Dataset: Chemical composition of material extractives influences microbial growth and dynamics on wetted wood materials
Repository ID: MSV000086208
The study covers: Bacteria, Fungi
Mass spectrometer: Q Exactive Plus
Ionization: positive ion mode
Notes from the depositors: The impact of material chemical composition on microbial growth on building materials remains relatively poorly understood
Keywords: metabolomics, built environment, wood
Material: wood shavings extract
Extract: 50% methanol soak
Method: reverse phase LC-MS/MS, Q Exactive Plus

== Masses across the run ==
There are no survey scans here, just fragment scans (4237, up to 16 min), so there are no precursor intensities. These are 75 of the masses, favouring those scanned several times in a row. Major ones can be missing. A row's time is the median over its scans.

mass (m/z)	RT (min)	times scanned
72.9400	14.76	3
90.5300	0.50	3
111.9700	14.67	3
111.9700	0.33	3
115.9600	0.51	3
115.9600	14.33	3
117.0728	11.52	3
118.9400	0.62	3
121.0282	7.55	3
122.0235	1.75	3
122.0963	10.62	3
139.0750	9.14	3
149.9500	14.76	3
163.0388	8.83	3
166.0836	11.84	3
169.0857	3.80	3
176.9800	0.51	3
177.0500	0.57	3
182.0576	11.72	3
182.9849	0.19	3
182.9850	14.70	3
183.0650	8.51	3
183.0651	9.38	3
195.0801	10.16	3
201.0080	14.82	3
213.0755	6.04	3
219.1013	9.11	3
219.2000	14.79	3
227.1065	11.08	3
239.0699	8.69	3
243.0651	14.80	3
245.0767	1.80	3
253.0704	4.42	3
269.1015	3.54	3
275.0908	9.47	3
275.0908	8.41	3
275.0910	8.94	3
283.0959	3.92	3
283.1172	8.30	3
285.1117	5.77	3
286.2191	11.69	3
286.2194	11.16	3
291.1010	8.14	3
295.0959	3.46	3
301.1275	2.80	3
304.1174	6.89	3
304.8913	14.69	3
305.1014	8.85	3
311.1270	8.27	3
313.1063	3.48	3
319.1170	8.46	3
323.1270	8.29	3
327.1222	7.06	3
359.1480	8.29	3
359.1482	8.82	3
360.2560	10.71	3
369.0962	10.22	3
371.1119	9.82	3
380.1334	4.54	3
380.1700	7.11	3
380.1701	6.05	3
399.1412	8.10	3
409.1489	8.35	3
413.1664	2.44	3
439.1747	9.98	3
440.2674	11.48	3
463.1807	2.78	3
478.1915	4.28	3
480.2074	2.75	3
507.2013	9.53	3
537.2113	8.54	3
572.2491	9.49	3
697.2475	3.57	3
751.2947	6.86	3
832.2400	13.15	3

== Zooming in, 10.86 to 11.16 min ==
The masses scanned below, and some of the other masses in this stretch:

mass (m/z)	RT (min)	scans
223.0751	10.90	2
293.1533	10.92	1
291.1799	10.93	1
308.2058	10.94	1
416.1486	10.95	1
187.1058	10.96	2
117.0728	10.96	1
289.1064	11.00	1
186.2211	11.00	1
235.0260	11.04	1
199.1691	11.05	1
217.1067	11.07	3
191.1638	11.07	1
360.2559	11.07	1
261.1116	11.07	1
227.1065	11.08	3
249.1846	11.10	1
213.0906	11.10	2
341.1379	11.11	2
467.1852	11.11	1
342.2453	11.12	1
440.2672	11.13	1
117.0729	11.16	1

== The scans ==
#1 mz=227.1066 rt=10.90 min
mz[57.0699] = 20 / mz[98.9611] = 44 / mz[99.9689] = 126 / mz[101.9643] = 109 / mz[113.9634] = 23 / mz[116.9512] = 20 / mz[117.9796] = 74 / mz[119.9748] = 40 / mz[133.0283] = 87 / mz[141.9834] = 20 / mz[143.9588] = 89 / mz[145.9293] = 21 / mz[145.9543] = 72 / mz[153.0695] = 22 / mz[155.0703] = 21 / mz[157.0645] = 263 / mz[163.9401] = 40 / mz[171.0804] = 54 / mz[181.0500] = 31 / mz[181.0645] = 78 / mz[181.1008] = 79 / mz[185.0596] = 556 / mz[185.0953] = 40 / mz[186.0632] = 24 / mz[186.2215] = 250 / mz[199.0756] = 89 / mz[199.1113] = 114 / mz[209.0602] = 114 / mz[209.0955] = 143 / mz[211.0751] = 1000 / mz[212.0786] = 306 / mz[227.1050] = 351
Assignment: Composition C15H15O2+; not identified further.
Peak formulas, by exact mass:
- 133.0283 = C8H5O2+ loss of C7H10
- 157.0645 = C11H9O+ loss of C4H6O
- 171.0804 = C12H11O+ loss of C3H4O
- 181.0645 = C13H9O+ loss of C2H6O
- 181.1008 = C14H13+ loss of CH2O2
- 185.0596 = C12H9O2+ loss of C3H6
- 199.0756 = C13H11O2+ loss of C2H4
- 199.1113 = C14H15O+ loss of CO
- 209.0955 = C15H13O+ loss of H2O
- 211.0751 = C14H11O2+ loss of CH4
- 227.1050 = C15H15O2+ precursor

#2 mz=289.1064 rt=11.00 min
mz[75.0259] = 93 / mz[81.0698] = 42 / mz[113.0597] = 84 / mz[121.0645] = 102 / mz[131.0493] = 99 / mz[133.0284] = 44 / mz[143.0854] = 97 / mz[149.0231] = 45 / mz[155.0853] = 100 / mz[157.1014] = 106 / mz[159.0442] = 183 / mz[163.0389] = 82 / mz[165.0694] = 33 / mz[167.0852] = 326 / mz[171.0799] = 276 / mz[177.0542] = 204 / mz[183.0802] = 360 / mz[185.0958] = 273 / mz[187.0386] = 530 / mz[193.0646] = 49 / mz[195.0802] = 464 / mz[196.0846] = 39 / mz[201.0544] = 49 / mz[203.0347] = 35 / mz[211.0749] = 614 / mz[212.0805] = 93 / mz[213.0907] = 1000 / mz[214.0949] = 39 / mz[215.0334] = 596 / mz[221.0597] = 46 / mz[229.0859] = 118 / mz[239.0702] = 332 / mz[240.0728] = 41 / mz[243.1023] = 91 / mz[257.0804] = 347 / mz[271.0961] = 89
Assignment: C16H17O5+; most likely C16H16O5 as [M+H]+. No structure assigned.
Peak formulas, by exact mass:
- 81.0698 = C6H9+
- 113.0597 = C6H9O2+
- 121.0645 = C8H9O+
- 131.0493 = C9H7O+
- 133.0284 = C8H5O2+
- 143.0854 = C11H11+
- 149.0231 = C8H5O3+
- 155.0853 = C12H11+
- 157.1014 = C12H13+
- 159.0442 = C10H7O2+
- 163.0389 = C9H7O3+
- 167.0852 = C13H11+
- 171.0799 = C12H11O+
- 177.0542 = C10H9O3+
- 183.0802 = C13H11O+
- 185.0958 = C13H13O+
- 187.0386 = C11H7O3+
- 193.0646 = C14H9O+
- 195.0802 = C14H11O+ loss of C2H6O4
- 201.0544 = C12H9O3+ loss of C4H8O2
- 211.0749 = C14H11O2+ loss of C2H6O3
- 213.0907 = C14H13O2+ loss of C2H4O3
- 215.0334 = C12H7O4+ loss of C4H10O
- 221.0597 = C15H9O2+
- 229.0859 = C14H13O3+ loss of C2H4O2
- 239.0702 = C15H11O3+
- 243.1023 = C15H15O3+ loss of CH2O2
- 257.0804 = C15H13O4+ loss of CH4O
- 271.0961 = C16H15O4+ loss of H2O

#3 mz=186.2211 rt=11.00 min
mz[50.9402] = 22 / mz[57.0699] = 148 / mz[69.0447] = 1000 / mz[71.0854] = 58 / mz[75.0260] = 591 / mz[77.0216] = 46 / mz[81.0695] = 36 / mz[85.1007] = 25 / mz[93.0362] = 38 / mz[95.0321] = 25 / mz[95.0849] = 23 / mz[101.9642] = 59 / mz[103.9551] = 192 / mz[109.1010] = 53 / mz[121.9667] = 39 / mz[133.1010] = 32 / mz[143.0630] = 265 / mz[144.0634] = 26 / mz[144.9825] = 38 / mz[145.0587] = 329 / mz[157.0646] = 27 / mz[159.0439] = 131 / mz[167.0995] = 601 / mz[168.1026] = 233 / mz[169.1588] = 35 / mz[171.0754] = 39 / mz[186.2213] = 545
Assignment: Small ions: 71.0854 C5H11+, 57.0699 C4H9+.

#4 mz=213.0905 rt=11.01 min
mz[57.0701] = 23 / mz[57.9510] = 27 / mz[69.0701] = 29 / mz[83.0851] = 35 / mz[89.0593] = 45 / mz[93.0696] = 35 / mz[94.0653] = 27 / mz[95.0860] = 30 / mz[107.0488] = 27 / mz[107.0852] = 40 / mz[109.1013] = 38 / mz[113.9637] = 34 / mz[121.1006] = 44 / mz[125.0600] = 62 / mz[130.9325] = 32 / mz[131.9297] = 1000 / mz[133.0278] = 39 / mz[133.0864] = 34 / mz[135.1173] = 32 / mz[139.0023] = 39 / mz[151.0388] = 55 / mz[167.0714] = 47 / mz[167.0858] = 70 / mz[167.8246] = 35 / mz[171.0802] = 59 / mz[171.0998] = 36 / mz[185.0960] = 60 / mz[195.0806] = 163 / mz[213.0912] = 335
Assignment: Ion formula probably C14H13O2+.

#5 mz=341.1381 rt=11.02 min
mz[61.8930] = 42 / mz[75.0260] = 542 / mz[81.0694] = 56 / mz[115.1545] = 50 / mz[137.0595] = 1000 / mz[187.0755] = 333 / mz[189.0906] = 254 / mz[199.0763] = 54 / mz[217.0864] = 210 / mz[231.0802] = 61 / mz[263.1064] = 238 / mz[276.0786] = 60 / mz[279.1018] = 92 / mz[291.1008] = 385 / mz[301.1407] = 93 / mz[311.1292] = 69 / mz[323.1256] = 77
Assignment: Tentatively pinoresinol, COc1cc(C2OCC3C(c4ccc(O)c(OC)c4)OCC23)ccc1O or a related isomer (C20H22O6, [M+H-H2O]+).
Peak formulas, by exact mass:
- 81.0694 = C6H9+
- 137.0595 = C8H9O2+
- 187.0755 = C12H11O2+
- 189.0906 = C12H13O2+
- 199.0763 = C13H11O2+
- 217.0864 = C13H13O3+
- 231.0802 = C17H11O+
- 263.1064 = C18H15O2+ loss of C2H6O3
- 279.1018 = C18H15O3+ loss of C2H6O2
- 291.1008 = C19H15O3+
- 311.1292 = C19H19O4+ loss of CH2O
- 323.1256 = C20H19O4+ loss of H2O
Candidates for C20H22O6 [M+H-H2O]+, with the chance of each:
- pinoresinol, COc1cc(C2OCC3C(c4ccc(O)c(OC)c4)OCC23)ccc1O 0.19
- COc1cc(C2c3cc(O)c(OC)cc3CC3C(O)OCC23)ccc1O 0.06
- something else 0.75

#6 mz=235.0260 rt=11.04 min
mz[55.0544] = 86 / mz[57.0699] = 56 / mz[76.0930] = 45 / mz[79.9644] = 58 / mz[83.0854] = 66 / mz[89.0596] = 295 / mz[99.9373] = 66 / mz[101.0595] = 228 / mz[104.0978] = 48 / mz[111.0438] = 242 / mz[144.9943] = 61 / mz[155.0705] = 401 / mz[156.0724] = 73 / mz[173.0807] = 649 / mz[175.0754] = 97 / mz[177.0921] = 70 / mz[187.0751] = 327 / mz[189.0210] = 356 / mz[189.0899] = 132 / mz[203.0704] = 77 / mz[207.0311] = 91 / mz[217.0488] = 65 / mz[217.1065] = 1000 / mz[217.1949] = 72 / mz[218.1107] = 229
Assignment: Precursor loses CH2O2 to 189.0210, SO3 to 155.0705. Small ions: 89.0596 C4H9O2+, 83.0854 C6H11+, 57.0699 C4H9+, 55.0544 C4H7+.

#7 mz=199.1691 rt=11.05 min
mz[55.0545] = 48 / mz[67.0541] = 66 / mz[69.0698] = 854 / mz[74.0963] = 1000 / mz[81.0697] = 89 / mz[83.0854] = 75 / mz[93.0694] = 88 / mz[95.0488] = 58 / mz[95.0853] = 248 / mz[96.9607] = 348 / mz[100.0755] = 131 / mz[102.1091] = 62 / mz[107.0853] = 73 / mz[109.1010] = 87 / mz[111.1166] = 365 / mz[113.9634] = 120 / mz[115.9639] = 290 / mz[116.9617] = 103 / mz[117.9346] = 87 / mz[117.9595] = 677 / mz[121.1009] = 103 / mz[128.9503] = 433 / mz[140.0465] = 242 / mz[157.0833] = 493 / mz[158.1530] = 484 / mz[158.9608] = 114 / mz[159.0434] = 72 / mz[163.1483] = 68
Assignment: C12H23O2+; most likely C12H22O2 as [M+H]+. No structure assigned. Much of the strong signal is not assigned to this ion.

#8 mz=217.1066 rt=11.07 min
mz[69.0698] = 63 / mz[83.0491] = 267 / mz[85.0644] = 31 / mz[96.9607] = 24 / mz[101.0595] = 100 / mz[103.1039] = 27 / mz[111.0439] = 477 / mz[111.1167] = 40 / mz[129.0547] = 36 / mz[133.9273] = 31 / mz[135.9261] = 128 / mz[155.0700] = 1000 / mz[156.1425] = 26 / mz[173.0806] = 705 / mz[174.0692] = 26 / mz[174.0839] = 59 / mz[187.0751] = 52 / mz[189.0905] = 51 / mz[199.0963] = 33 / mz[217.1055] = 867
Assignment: Composition C10H17O5+; not identified further.
Peak formulas, by exact mass:
- 69.0698 = C5H9+
- 83.0491 = C5H7O+
- 101.0595 = C5H9O2+
- 111.0439 = C6H7O2+
- 111.1167 = C8H15+
- 155.0700 = C8H11O3+ loss of C2H6O2
- 173.0806 = C8H13O4+ loss of C2H4O
- 217.1055 = C10H17O5+ precursor

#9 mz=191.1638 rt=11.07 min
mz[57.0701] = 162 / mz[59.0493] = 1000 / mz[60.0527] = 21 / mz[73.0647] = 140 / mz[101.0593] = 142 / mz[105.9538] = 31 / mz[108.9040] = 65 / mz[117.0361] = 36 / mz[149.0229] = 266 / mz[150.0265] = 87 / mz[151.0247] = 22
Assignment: C10H23O3+; most likely C10H22O3 as [M+H]+. No structure assigned. Class: Organooxygen compounds.
Peak formulas, by exact mass:
- 57.0701 = C4H9+
- 59.0493 = C3H7O+
- 73.0647 = C4H9O+
- 101.0593 = C5H9O2+
Candidates for C10H22O3 [M+H]+, with the chance of each:
- 1-(1-butoxypropan-2-yloxy)propan-2-ol, CCCCOCC(C)OCC(C)O 0.17
- 3-(3-butoxypropoxy)propan-1-ol, CCCCOCCCOCCCO (in silico) 0.03
- something else 0.80

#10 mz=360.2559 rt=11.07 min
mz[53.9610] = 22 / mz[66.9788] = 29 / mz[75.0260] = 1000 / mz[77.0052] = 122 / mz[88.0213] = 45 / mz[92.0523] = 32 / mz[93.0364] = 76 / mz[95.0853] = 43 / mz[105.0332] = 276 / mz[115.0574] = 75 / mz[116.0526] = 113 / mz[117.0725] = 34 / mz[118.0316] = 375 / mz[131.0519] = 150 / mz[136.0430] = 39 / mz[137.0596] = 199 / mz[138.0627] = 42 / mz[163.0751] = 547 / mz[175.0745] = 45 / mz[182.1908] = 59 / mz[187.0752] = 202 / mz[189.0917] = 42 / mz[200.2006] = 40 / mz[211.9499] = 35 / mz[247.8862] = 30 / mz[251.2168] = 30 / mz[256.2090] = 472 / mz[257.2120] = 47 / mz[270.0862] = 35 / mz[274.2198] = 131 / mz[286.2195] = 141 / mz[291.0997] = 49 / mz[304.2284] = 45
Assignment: Candidate ion formulas, none certain: C19H38NO3S+, score 0.72. If right, neutral C19H37NO3S, [M+H]+. Assuming C19H38NO3S+: peaks explained: 304.2284 C16H34NO2S+, 286.2195 C16H32NOS+, 274.2198 C15H32NOS+, 256.2090 C15H30NS+, 200.2006 C12H26NO+, 182.1908 C12H24N+, 163.0751 C10H11O2+, 137.0596 C8H9O2+, 131.0519 C6H11OS+, 118.0316 C4H8NOS+, 116.0526 C5H10NS+, 115.0574 C6H11S+, 105.0332 C7H5O+, 95.0853 C7H11+, 93.0364 C3H9OS+, 88.0213 C3H6NS+, 77.0052 C2H5OS+, 75.0260 C3H7S+.

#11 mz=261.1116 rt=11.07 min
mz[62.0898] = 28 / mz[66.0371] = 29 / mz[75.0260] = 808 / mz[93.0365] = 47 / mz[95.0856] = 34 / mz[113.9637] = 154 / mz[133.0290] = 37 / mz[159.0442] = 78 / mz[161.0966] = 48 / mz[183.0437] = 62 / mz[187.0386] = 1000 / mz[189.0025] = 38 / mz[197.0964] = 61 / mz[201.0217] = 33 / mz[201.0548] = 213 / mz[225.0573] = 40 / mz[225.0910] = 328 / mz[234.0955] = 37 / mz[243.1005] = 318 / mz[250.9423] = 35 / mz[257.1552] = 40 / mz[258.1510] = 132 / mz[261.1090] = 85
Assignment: C15H17O4+; most likely C15H16O4 as [M+H]+. No structure assigned.
Peak formulas, by exact mass:
- 159.0442 = C10H7O2+
- 161.0966 = C11H13O+
- 183.0437 = C12H7O2+
- 187.0386 = C11H7O3+ loss of C4H10O
- 197.0964 = C14H13O+ loss of CH2O2 + H2O
- 201.0548 = C12H9O3+ loss of C3H8O
- 225.0910 = C15H13O2+ loss of 2 H2O
- 243.1005 = C15H15O3+ loss of H2O
- 261.1090 = C15H17O4+ precursor

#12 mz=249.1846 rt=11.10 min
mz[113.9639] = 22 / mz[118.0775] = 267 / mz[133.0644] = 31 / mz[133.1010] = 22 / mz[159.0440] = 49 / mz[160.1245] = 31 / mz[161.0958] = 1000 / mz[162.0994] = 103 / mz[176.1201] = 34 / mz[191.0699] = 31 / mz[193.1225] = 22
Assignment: Composition C16H25O2+; not identified further. Possibly formed in the source.
Peak formulas, by exact mass:
- 161.0958 = C11H13O+ loss of C5H12O

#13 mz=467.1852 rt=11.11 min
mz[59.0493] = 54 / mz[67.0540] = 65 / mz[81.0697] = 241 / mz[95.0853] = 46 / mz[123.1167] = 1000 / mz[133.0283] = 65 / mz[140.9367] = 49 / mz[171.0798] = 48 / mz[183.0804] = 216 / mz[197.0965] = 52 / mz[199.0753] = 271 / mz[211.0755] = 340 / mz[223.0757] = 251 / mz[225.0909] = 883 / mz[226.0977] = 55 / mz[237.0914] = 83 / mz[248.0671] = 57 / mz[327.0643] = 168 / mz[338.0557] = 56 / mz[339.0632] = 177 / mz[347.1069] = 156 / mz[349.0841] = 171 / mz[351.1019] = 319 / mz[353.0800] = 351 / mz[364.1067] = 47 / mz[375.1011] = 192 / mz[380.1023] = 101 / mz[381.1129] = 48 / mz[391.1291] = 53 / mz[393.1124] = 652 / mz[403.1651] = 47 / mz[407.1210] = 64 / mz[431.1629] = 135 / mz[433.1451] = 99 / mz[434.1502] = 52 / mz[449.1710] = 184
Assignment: Ion formula probably C30H27O5+.
Peak formulas, by exact mass:
- 59.0493 = C3H7O+
- 67.0540 = C5H7+
- 81.0697 = C6H9+
- 95.0853 = C7H11+
- 123.1167 = C9H15+
- 133.0283 = C8H5O2+
- 171.0798 = C12H11O+
- 183.0804 = C13H11O+
- 197.0965 = C14H13O+
- 199.0753 = C13H11O2+
- 211.0755 = C14H11O2+
- 223.0757 = C15H11O2+
- 225.0909 = C15H13O2+
- 237.0914 = C16H13O2+
- 327.0643 = C21H11O4+
- 347.1069 = C25H15O2+
- 349.0841 = C24H13O3+
- 351.1019 = C24H15O3+
- 353.0800 = C23H13O4+
- 381.1129 = C25H17O4+ loss of C5H10O
- 391.1291 = C27H19O3+ loss of C3H8O2
- 393.1124 = C26H17O4+ loss of C4H10O
- 403.1651 = C29H23O2+ loss of CH2O2 + H2O
- 431.1629 = C30H23O3+ loss of 2 H2O
- 433.1451 = C29H21O4+
- 449.1710 = C30H25O4+ loss of H2O

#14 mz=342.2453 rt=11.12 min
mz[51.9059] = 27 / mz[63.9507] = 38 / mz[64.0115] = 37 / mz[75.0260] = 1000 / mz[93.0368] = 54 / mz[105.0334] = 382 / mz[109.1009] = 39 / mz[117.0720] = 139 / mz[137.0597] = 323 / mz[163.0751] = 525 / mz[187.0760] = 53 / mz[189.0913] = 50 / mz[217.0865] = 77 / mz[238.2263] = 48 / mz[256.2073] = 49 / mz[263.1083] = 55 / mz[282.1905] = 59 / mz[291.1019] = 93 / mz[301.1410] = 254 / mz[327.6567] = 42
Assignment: Candidate ion formulas, none certain: C19H36NO2S+, score 0.67. If right, neutral C19H35NO2S, [M+H]+. Assuming C19H36NO2S+: assigned product ions: 282.1905 C16H28NOS+, 163.0751 C10H11O2+, 137.0597 C8H9O2+, 117.0720 C6H13S+, 105.0334 C7H5O+, 93.0368 C3H9OS+, 75.0260 C3H7S+.

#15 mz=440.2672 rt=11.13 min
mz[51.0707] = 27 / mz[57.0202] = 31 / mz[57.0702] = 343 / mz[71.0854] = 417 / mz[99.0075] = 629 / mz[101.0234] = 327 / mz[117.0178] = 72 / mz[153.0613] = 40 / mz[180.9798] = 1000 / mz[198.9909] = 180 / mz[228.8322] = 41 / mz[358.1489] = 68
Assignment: Tentative: Docusate (C20H38O7S, [M+NH4]+), CCCCC(CC)COC(=O)CC(C(=O)OCC(CC)CCCC)S(=O)(=O)O, or a close isomer.
Peak formulas, by exact mass:
- 57.0702 = C4H9+
- 71.0854 = C5H11+
- 99.0075 = C4H3O3+
- 101.0234 = C4H5O3+
- 117.0178 = C4H5O4+
- 180.9798 = C4H5O6S+
- 198.9909 = C4H7O7S+

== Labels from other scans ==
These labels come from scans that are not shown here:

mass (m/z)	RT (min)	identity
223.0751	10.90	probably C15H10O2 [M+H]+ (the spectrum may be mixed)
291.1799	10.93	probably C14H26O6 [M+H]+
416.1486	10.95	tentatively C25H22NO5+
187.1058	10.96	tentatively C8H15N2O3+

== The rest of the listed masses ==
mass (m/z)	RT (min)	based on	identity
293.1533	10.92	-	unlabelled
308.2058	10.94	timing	probably [M+NH4]+ of the molecule that gives 291.1799 (C14H26O6)
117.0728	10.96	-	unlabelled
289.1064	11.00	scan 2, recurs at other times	probably C16H16O5 [M+H]+ (perhaps background, or a peak's tail)
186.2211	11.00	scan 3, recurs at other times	unlabelled (perhaps background, or a peak's tail)
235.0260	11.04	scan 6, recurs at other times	unlabelled (perhaps background, or a peak's tail)
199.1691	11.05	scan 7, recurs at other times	probably C12H22O2 [M+H]+ (the spectrum may be mixed) (perhaps background, or a peak's tail)
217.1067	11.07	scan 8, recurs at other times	C10H17O5+ (perhaps background, or a peak's tail)
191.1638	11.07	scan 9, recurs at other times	probably C10H22O3 [M+H]+ (perhaps background, or a peak's tail)
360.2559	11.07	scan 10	unlabelled
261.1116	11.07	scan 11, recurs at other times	probably C15H16O4 [M+H]+ (perhaps background, or a peak's tail)
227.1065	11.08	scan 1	C15H15O2+
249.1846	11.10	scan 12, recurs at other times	C16H25O2+ (perhaps background, or a peak's tail)
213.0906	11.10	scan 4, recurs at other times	tentatively C14H13O2+ (perhaps background, or a peak's tail)
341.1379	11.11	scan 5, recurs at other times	tentatively pinoresinol or an isomer, C20H22O6 [M+H-H2O]+ (perhaps background, or a peak's tail)
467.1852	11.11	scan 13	tentatively C30H27O5+
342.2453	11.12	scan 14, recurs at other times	unlabelled (perhaps background, or a peak's tail)
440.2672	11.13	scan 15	tentatively Docusate or an isomer, C20H38O7S [M+NH4]+, usually a lab contaminant
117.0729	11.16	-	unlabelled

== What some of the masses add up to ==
- At 10.93 min, 2 masses probably come from one molecule, C14H26O6: 291.1799 [M+H]+ and 308.2058 [M+NH4]+.